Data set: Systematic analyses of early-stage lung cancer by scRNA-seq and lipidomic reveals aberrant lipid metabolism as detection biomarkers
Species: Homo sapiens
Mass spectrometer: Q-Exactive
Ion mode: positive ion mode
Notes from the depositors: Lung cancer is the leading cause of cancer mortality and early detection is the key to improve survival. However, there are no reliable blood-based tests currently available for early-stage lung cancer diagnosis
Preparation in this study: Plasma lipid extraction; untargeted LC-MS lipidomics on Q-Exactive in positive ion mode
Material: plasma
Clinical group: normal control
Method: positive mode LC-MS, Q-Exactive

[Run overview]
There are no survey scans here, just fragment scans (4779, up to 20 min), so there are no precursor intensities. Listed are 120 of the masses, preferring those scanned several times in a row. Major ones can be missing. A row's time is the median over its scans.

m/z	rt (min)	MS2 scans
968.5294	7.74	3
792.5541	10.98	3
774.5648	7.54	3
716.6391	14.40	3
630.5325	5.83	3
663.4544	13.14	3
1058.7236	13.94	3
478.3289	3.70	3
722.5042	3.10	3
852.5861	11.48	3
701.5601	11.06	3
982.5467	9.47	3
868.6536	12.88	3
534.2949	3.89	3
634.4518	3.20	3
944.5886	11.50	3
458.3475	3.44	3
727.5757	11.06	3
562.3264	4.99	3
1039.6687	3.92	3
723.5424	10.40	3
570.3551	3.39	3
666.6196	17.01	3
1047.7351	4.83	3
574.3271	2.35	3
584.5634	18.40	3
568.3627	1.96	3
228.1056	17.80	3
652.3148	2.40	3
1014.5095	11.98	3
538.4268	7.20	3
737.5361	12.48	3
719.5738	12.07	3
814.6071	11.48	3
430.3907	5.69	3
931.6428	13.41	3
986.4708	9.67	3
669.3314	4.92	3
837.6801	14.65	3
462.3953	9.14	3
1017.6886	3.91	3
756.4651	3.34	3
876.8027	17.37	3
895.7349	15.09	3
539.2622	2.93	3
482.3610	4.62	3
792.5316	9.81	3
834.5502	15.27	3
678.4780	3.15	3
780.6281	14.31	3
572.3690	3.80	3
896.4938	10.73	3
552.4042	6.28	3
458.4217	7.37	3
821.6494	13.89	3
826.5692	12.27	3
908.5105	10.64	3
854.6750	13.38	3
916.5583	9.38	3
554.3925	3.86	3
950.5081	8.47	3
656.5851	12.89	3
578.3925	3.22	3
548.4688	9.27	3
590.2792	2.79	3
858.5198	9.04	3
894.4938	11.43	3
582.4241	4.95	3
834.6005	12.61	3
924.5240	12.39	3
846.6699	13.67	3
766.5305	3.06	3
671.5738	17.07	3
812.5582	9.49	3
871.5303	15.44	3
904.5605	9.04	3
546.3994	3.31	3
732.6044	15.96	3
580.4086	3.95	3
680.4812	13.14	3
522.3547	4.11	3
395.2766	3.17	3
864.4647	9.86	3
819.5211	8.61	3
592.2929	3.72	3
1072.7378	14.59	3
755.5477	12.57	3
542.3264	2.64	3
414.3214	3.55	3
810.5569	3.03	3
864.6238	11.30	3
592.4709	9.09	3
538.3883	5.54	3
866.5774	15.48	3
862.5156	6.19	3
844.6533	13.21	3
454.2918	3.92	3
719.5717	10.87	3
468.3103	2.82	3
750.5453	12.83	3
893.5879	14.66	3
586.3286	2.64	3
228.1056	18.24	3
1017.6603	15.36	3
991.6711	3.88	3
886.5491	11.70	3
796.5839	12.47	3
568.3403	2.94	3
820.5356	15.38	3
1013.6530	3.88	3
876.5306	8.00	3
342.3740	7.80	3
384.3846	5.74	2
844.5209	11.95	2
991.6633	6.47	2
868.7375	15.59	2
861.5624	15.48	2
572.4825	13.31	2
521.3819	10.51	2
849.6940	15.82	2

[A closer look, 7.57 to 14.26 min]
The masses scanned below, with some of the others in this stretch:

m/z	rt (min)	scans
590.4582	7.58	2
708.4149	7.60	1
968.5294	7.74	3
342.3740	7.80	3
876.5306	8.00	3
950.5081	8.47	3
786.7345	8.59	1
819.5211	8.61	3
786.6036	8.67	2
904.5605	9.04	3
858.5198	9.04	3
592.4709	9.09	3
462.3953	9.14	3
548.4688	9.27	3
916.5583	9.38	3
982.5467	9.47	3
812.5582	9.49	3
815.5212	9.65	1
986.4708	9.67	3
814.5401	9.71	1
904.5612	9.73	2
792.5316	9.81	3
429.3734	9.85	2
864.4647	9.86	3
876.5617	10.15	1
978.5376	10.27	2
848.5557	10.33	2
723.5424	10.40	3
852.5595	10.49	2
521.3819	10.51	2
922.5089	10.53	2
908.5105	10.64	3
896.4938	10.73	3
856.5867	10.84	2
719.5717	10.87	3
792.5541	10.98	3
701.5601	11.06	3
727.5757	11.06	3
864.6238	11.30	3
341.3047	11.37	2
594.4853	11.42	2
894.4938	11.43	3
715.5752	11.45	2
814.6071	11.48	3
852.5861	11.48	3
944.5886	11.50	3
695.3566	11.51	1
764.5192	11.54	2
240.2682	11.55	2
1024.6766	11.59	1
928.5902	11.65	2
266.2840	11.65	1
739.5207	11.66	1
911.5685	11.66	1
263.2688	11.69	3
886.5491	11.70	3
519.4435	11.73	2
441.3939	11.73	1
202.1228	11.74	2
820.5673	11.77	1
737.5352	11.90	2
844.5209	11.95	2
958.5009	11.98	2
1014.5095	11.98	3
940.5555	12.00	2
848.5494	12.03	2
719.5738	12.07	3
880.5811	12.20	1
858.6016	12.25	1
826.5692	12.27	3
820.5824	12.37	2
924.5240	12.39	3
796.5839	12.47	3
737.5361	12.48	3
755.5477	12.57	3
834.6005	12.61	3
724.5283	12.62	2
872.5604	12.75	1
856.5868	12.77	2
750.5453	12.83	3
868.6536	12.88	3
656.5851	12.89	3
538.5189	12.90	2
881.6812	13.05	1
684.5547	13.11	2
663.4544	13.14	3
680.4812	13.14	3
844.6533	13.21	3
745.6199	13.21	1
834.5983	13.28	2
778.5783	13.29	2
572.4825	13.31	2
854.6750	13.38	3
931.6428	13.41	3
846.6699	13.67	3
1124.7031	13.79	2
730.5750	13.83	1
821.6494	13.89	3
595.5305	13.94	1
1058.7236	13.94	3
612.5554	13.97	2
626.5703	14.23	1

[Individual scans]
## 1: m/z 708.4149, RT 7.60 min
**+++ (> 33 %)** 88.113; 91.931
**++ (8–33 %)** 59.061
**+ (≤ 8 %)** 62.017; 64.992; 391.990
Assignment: Fragments with one fitting formula: 88.113 C5H14N+, 59.061 C2H7N2+.

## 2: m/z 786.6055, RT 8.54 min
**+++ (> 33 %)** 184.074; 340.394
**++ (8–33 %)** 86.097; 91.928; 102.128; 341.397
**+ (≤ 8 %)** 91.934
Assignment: [M+H]+ of PC 36:2, C44H84NO8P (rule-based lipid annotation).
Peak assignments:
340.394 C23H50N+
102.128 C6H16N+
86.097 C5H12N+

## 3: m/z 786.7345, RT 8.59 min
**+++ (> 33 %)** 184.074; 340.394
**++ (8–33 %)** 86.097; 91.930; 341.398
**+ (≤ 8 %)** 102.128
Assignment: Fragments with one fitting formula: 102.128 C6H16N+, 86.097 C5H12N+.

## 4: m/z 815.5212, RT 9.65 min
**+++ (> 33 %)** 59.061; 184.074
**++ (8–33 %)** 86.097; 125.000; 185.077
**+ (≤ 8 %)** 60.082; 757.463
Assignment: Fragments with one fitting formula: 86.097 C5H12N+, 59.061 C2H7N2+.

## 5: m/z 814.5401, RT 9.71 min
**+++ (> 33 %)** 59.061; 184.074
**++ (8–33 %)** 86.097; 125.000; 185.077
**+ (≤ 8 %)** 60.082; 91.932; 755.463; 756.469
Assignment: Fragments with one fitting formula: 86.097 C5H12N+, 59.061 C2H7N2+.

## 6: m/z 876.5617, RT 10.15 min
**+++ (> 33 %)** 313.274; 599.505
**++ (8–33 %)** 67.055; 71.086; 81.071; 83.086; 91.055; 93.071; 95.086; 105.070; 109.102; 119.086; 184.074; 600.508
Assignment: [M+NH4]+ of PI 36:4, C45H79O13P (rule-based lipid annotation).
Peak assignments:
599.505 C39H67O4+
313.274 C19H37O3+
119.086 C9H11+
109.102 C8H13+
105.070 C8H9+
95.086 C7H11+
93.071 C7H9+
91.055 C7H7+
83.086 C6H11+
81.071 C6H9+
71.086 C5H11+
67.055 C5H7+

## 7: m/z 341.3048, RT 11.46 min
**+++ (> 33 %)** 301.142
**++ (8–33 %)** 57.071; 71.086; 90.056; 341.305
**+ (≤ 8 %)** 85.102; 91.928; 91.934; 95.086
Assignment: Composition C21H41O3+; not identified further. Some main peaks are unassigned, so the spectrum may be mixed.

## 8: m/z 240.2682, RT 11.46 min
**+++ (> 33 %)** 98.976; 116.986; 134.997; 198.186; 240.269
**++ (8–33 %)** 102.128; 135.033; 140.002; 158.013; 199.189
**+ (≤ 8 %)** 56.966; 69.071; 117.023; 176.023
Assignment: Best ion formula, uncertain: C16H34N+. The call may need more than this one scan. Some main peaks are unassigned, so the spectrum may be mixed.

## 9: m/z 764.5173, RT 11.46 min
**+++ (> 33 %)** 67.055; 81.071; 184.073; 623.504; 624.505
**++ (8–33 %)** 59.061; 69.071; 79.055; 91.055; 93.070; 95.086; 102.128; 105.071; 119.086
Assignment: Best ion formula, uncertain: C43H75NO8P+. Estimated probability 0.74. Class: Glycerophospholipids.
Peak assignments:
119.086 C9H11+
105.071 C8H9+
102.128 C6H16N+
95.086 C7H11+
93.070 C7H9+
91.055 C7H7+
81.071 C6H9+
79.055 C6H7+
69.071 C5H9+
67.055 C5H7+

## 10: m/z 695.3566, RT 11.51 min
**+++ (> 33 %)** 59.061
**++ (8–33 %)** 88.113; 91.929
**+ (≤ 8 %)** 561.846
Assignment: Fragments with one fitting formula: 88.113 C5H14N+, 59.061 C2H7N2+.

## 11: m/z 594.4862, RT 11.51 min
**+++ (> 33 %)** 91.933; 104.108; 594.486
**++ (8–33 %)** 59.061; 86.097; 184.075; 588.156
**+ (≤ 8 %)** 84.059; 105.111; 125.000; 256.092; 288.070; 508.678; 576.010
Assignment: C32H69NO6P+; most likely C32H68NO6P as [M+H]+. No structure assigned. Estimated probability 0.89. Class: Glycerophospholipids.
Peak assignments:
594.486 C32H69NO6P+ precursor
125.000 C2H6O4P+
104.108 C5H14NO+
86.097 C5H12N+

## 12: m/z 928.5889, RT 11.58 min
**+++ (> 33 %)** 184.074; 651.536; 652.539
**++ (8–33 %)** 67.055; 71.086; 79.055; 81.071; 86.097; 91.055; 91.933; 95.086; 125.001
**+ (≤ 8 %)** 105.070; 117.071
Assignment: Best ion formula, uncertain: C49H87NO13P+. This scan alone may not settle the call. Estimated probability 0.82.
Peak assignments:
125.001 C2H6O4P+
117.071 C9H9+
105.070 C8H9+
95.086 C7H11+
91.055 C7H7+
81.071 C6H9+
79.055 C6H7+
71.086 C5H11+
67.055 C5H7+

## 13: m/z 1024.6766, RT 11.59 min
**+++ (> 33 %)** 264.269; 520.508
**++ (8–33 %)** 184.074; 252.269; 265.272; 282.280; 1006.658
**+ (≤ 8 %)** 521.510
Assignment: C52H98NO18+; most likely C52H97NO18 as [M+H]+. No structure assigned. Estimated probability 0.99. Class: Sphingolipids.
Peak assignments:
282.280 C18H36NO+
264.269 C18H34N+
252.269 C17H34N+

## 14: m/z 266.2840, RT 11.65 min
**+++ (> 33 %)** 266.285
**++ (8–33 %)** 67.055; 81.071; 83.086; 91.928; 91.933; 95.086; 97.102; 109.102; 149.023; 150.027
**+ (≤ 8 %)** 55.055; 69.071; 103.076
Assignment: Composition C18H36N+; not identified further. Estimated probability 1.00.
Peak assignments:
266.285 C18H36N+ precursor
109.102 C8H13+
97.102 C7H13+
95.086 C7H11+
83.086 C6H11+
81.071 C6H9+
69.071 C5H9+
67.055 C5H7+
55.055 C4H7+

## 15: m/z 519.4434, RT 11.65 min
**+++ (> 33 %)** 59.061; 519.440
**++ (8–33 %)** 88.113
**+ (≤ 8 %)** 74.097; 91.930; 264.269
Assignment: Best ion formula, uncertain: C31H60NaO4+. Another ion of the same compound would help confirm this. Some main peaks are unassigned, so the spectrum may be mixed.

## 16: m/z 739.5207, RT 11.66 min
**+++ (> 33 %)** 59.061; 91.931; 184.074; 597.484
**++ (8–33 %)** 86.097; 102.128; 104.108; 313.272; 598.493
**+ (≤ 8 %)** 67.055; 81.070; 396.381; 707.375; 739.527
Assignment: Fragments with one fitting formula: 104.108 C5H14NO+, 102.128 C6H16N+, 86.097 C5H12N+, 81.070 C6H9+, 67.055 C5H7+, 59.061 C2H7N2+.

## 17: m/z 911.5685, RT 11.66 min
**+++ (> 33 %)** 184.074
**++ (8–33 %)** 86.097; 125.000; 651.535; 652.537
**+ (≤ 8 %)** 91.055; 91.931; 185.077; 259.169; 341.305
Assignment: Fragments with one fitting formula: 91.055 C7H7+, 86.097 C5H12N+.

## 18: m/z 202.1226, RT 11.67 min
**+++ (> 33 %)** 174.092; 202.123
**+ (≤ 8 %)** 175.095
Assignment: Tentatively 6-ethoxy-2,4-dimethylquinoline, CCOc1ccc2nc(C)cc(C)c2c1 (C13H15NO, [M+H]+). Estimated probability 0.66.
Ranked candidates for C13H15NO [M+H]+:
6-ethoxy-2,4-dimethylquinoline, CCOc1ccc2nc(C)cc(C)c2c1, p=66%
other, p=34%
Peak assignments:
202.123 C13H16NO+ precursor
174.092 C11H12NO+

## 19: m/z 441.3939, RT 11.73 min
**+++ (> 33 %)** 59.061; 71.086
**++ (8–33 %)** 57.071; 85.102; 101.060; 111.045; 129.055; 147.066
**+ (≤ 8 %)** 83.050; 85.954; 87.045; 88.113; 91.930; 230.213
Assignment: C27H53O4+; most likely C27H52O4 as [M+H]+. No structure assigned. Estimated probability 0.90. Class: Fatty Acyls.
Ranked candidates for C27H52O4 [M+H]+:
CCCCCCCCCCCCCOC(=O)CCCCC(=O)OCCCCCCCC (in silico), p=14%
other, p=86%
Peak assignments:
147.066 C6H11O4+
129.055 C6H9O3+
111.045 C6H7O2+
101.060 C5H9O2+
87.045 C4H7O2+
85.102 C6H13+
83.050 C5H7O+
71.086 C5H11+
57.071 C4H9+

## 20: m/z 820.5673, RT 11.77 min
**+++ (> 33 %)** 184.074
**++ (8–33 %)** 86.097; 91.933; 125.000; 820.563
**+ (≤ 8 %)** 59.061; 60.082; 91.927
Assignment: Best ion formula, uncertain: C43H83NO11P+. Estimated probability 0.63. Class: Glycerophospholipids.
Peak assignments:
125.000 C2H6O4P+
86.097 C5H12N+
60.082 C3H10N+

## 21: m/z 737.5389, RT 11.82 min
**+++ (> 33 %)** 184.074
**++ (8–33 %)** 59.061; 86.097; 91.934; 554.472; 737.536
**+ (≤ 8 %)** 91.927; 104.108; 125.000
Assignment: Fragments with one fitting formula: 104.108 C5H14NO+, 86.097 C5H12N+, 59.061 C2H7N2+.

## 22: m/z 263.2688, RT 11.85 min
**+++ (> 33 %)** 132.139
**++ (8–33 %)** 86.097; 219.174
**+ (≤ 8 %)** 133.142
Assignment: Best ion formula, uncertain: C14H35N2O2+. Estimated probability 0.78.
Peak assignments:
132.139 C7H18NO+
86.097 C5H12N+

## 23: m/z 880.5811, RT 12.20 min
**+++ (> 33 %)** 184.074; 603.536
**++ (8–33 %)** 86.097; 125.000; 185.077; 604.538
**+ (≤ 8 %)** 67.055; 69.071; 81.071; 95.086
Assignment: Composition C50H84NNaO8P+; not identified further. Estimated probability 0.95. Class: Glycerophospholipids. Another ion of the same compound would help confirm this.
Peak assignments:
95.086 C7H11+
86.097 C5H12N+
81.071 C6H9+
69.071 C5H9+
67.055 C5H7+

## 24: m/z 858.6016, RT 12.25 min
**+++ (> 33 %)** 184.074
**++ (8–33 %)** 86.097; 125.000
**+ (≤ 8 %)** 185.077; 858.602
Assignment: PC 42:8, C50H84NO8P, [M+H]+; phosphatidylcholine by its class-specific fragments.
Peak assignments:
858.602 C50H85NO8P+ precursor
125.000 C2H6O4P+
86.097 C5H12N+

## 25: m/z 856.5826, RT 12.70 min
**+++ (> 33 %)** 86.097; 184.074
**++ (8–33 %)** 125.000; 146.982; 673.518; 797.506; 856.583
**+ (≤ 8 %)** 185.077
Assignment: Composition C48H84NNaO8P+; not identified further. Estimated probability 0.92. Class: Glycerophospholipids. Another ion of the same compound would help confirm this.
Peak assignments:
856.583 C48H84NNaO8P+ precursor
146.982 C2H5NaO4P+
86.097 C5H12N+

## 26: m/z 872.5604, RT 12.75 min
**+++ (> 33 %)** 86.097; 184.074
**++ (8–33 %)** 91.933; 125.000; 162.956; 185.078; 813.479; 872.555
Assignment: Tentatively the lipid PC 40:6 (C48H84NO8P, [M+K]+). Another ion of the same compound would help confirm this. Estimated probability 0.66.
Peak assignments:
872.555 C48H84KNO8P+ precursor
162.956 C2H5KO4P+
86.097 C5H12N+

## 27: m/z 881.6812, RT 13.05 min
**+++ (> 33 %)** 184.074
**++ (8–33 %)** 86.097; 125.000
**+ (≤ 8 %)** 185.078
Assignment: Best ion formula, uncertain: C50H94N2O8P+. This scan alone may not settle the call. Estimated probability 0.65.
Peak assignments:
86.097 C5H12N+

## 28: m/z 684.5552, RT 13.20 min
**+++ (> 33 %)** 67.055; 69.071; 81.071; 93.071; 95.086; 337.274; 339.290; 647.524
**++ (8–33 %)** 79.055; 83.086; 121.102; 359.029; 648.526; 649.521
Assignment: diacylglycerol; DG 40:7; C43H70O5; [M+NH4]+.
Peak assignments:
649.521 C43H69O4+
339.290 C21H39O3+
337.274 C21H37O3+
121.102 C9H13+
95.086 C7H11+
93.071 C7H9+
83.086 C6H11+
81.071 C6H9+
79.055 C6H7+
69.071 C5H9+
67.055 C5H7+

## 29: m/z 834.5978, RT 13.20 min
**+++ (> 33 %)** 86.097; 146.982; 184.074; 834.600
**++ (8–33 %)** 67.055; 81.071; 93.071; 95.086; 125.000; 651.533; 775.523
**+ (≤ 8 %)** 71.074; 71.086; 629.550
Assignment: Composition C46H86NNaO8P+; not identified further. Estimated probability 0.90. Class: Glycerophospholipids.
Peak assignments:
834.600 C46H86NNaO8P+ precursor
775.523 C43H77NaO8P+
146.982 C2H5NaO4P+
95.086 C7H11+
93.071 C7H9+
86.097 C5H12N+
81.071 C6H9+
71.086 C5H11+
67.055 C5H7+

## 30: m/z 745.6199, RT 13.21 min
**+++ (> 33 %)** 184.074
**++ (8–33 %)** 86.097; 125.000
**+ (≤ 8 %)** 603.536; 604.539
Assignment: Level 3: SM 37:1;O2 | C42H85N2O6P | [M+H]+.
Peak assignments:
86.097 C5H12N+

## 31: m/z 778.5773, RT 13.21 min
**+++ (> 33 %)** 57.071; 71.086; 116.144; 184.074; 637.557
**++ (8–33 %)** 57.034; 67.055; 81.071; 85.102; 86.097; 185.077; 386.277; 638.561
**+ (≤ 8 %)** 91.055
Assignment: Best ion formula, uncertain: C45H81NO7P+. Estimated probability 0.57.
Peak assignments:
116.144 C7H18N+
91.055 C7H7+
86.097 C5H12N+
85.102 C6H13+
81.071 C6H9+
71.086 C5H11+
67.055 C5H7+
57.071 C4H9+
57.034 C3H5O+

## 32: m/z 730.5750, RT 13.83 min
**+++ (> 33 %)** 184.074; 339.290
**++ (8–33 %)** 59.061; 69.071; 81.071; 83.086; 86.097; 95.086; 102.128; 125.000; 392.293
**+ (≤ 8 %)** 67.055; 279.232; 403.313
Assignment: Composition C41H81NO7P+; not identified further. Estimated probability 0.96. Class: Glycerophospholipids.
Peak assignments:
392.293 C20H43NO4P+
339.290 C21H39O3+
279.232 C18H31O2+
125.000 C2H6O4P+
102.128 C6H16N+
95.086 C7H11+
86.097 C5H12N+
83.086 C6H11+
81.071 C6H9+
69.071 C5H9+
67.055 C5H7+

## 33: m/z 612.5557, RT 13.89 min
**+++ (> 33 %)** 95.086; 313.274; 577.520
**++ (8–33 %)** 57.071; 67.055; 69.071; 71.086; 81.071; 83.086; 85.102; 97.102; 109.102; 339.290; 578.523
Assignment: [M+NH4]+ of DG 16:0_18:1, C37H70O5 (rule-based lipid annotation).
Peak assignments:
577.520 C37H69O4+
339.290 C21H39O3+
313.274 C19H37O3+
109.102 C8H13+
97.102 C7H13+
95.086 C7H11+
85.102 C6H13+
83.086 C6H11+
81.071 C6H9+
71.086 C5H11+
69.071 C5H9+
67.055 C5H7+
57.071 C4H9+

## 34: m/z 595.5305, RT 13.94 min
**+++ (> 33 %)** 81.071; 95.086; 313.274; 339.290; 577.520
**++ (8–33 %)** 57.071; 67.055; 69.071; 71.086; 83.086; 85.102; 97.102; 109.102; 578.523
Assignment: Elutes with scan 33, and the two masses fit one molecule, C37H70O5, as [M+NH4]+ there and [M+H]+ here. The ion is then C37H71O5+.
Peak assignments:
577.520 C37H69O4+
339.290 C21H39O3+
313.274 C19H37O3+
109.102 C8H13+
97.102 C7H13+
95.086 C7H11+
85.102 C6H13+
83.086 C6H11+
81.071 C6H9+
71.086 C5H11+
69.071 C5H9+
67.055 C5H7+
57.071 C4H9+

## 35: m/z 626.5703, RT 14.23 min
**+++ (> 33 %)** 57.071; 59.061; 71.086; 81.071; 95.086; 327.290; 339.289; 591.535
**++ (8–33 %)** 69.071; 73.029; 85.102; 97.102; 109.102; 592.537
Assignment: Composition C38H76NO5+; not identified further. Estimated probability 1.00. Class: Glycerolipids.
Peak assignments:
591.535 C38H71O4+
339.289 C21H39O3+
327.290 C20H39O3+
109.102 C8H13+
97.102 C7H13+
95.086 C7H11+
85.102 C6H13+
81.071 C6H9+
73.029 C3H5O2+
71.086 C5H11+
69.071 C5H9+
57.071 C4H9+

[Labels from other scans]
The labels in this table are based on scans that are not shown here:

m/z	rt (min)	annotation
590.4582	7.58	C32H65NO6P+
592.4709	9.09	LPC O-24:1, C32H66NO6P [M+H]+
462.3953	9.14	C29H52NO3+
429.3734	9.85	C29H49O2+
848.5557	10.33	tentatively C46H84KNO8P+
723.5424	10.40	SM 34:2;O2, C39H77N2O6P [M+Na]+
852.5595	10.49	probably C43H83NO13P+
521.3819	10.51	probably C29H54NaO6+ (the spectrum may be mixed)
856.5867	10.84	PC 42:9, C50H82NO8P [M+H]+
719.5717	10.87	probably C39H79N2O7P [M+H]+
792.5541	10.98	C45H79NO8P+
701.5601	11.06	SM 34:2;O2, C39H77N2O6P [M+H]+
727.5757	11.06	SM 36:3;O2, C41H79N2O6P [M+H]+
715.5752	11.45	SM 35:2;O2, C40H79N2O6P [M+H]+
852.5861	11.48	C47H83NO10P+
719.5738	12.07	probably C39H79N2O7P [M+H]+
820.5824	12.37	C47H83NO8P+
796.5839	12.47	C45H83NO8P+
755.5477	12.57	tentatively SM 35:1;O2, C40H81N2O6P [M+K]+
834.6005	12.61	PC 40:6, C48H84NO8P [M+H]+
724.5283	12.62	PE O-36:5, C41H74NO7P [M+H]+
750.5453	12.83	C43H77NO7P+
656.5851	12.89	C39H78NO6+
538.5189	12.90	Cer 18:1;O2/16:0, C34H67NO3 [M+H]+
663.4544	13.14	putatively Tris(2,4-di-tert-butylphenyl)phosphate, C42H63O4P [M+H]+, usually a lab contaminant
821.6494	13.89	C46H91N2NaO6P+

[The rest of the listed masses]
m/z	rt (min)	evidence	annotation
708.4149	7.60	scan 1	unknown
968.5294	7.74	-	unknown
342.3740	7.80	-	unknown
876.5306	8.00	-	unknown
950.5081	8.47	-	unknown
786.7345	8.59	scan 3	unknown
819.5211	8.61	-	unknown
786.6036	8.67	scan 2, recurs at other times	PC 36:2, C44H84NO8P [M+H]+ (perhaps background, or a peak's tail)
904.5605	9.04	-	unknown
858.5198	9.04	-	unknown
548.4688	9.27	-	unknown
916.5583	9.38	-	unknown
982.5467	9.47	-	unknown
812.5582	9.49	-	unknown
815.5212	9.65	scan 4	unknown
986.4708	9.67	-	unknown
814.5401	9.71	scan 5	unknown
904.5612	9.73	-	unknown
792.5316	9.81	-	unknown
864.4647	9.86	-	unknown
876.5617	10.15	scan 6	PI 36:4, C45H79O13P [M+NH4]+
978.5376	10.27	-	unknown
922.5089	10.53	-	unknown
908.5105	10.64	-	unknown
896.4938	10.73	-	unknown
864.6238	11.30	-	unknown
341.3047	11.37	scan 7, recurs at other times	probably C21H41O3+ (the spectrum may be mixed) (perhaps background, or a peak's tail)
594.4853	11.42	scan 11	probably C32H68NO6P [M+H]+
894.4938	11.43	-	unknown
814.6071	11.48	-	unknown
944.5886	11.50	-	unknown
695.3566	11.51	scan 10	unknown
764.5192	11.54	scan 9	tentatively C43H75NO8P+
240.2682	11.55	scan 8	tentatively C16H34N+ (the spectrum may be mixed)
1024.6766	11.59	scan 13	probably C52H97NO18 [M+H]+
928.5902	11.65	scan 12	tentatively C49H87NO13P+
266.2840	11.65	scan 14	C18H36N+
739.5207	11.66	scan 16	unknown
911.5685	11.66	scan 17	unknown
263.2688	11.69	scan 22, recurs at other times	tentatively C14H35N2O2+ (perhaps background, or a peak's tail)
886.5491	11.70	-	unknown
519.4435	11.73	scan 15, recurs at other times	tentatively C31H60NaO4+ (the spectrum may be mixed) (perhaps background, or a peak's tail)
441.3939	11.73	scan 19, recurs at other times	probably C27H52O4 [M+H]+ (perhaps background, or a peak's tail)
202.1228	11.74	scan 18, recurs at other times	tentatively 6-ethoxy-2,4-dimethylquinoline, C13H15NO [M+H]+ (perhaps background, or a peak's tail)
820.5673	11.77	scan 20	tentatively C43H83NO11P+
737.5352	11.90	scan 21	unknown
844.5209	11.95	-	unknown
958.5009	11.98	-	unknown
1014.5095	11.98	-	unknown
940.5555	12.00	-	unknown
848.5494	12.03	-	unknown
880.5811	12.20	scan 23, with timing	probably [M+Na]+ of the molecule that gives 858.6016 (PC 42:8)
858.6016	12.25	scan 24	PC 42:8, C50H84NO8P [M+H]+
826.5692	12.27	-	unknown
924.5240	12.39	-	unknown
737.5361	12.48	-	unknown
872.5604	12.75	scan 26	tentatively PC 40:6, C48H84NO8P [M+K]+
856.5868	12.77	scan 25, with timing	probably [M+Na]+ of the molecule that gives 872.5604 (tentatively PC 40:6)
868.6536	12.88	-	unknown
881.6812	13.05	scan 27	tentatively C50H94N2O8P+
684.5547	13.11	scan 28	DG 40:7, C43H70O5 [M+NH4]+
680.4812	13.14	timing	probably [M+NH4]+ of the molecule that gives 663.4544 (putatively Tris(2,4-di-tert-butylphenyl)phosphate), usually a lab contaminant
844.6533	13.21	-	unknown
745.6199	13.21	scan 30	SM 37:1;O2, C42H85N2O6P [M+H]+
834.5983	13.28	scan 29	C46H86NNaO8P+
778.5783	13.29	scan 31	tentatively C45H81NO7P+
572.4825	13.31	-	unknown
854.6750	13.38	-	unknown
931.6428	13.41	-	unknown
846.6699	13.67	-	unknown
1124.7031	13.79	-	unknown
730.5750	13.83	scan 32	C41H81NO7P+
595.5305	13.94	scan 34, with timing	probably [M+H]+ of the molecule that gives 612.5554 (DG 16:0_18:1)
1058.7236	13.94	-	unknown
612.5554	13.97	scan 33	DG 16:0_18:1, C37H70O5 [M+NH4]+
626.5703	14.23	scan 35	C38H76NO5+

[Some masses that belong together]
- At 12.25 min, 2 masses probably come from one molecule, PC 42:8 (C50H84NO8P): 858.6016 [M+H]+ and 880.5811 [M+Na]+.
- At 12.75 min, 2 masses probably come from one molecule, tentatively PC 40:6 (C48H84NO8P): 872.5604 [M+K]+ and 856.5868 [M+Na]+.
- At 13.14 min, 2 masses probably come from one molecule, putatively Tris(2,4-di-tert-butylphenyl)phosphate (C42H63O4P), usually a lab contaminant: 663.4544 [M+H]+ and 680.4812 [M+NH4]+.
- At 13.97 min, 2 masses probably come from one molecule, DG 16:0_18:1 (C37H70O5): 612.5554 [M+NH4]+ and 595.5305 [M+H]+.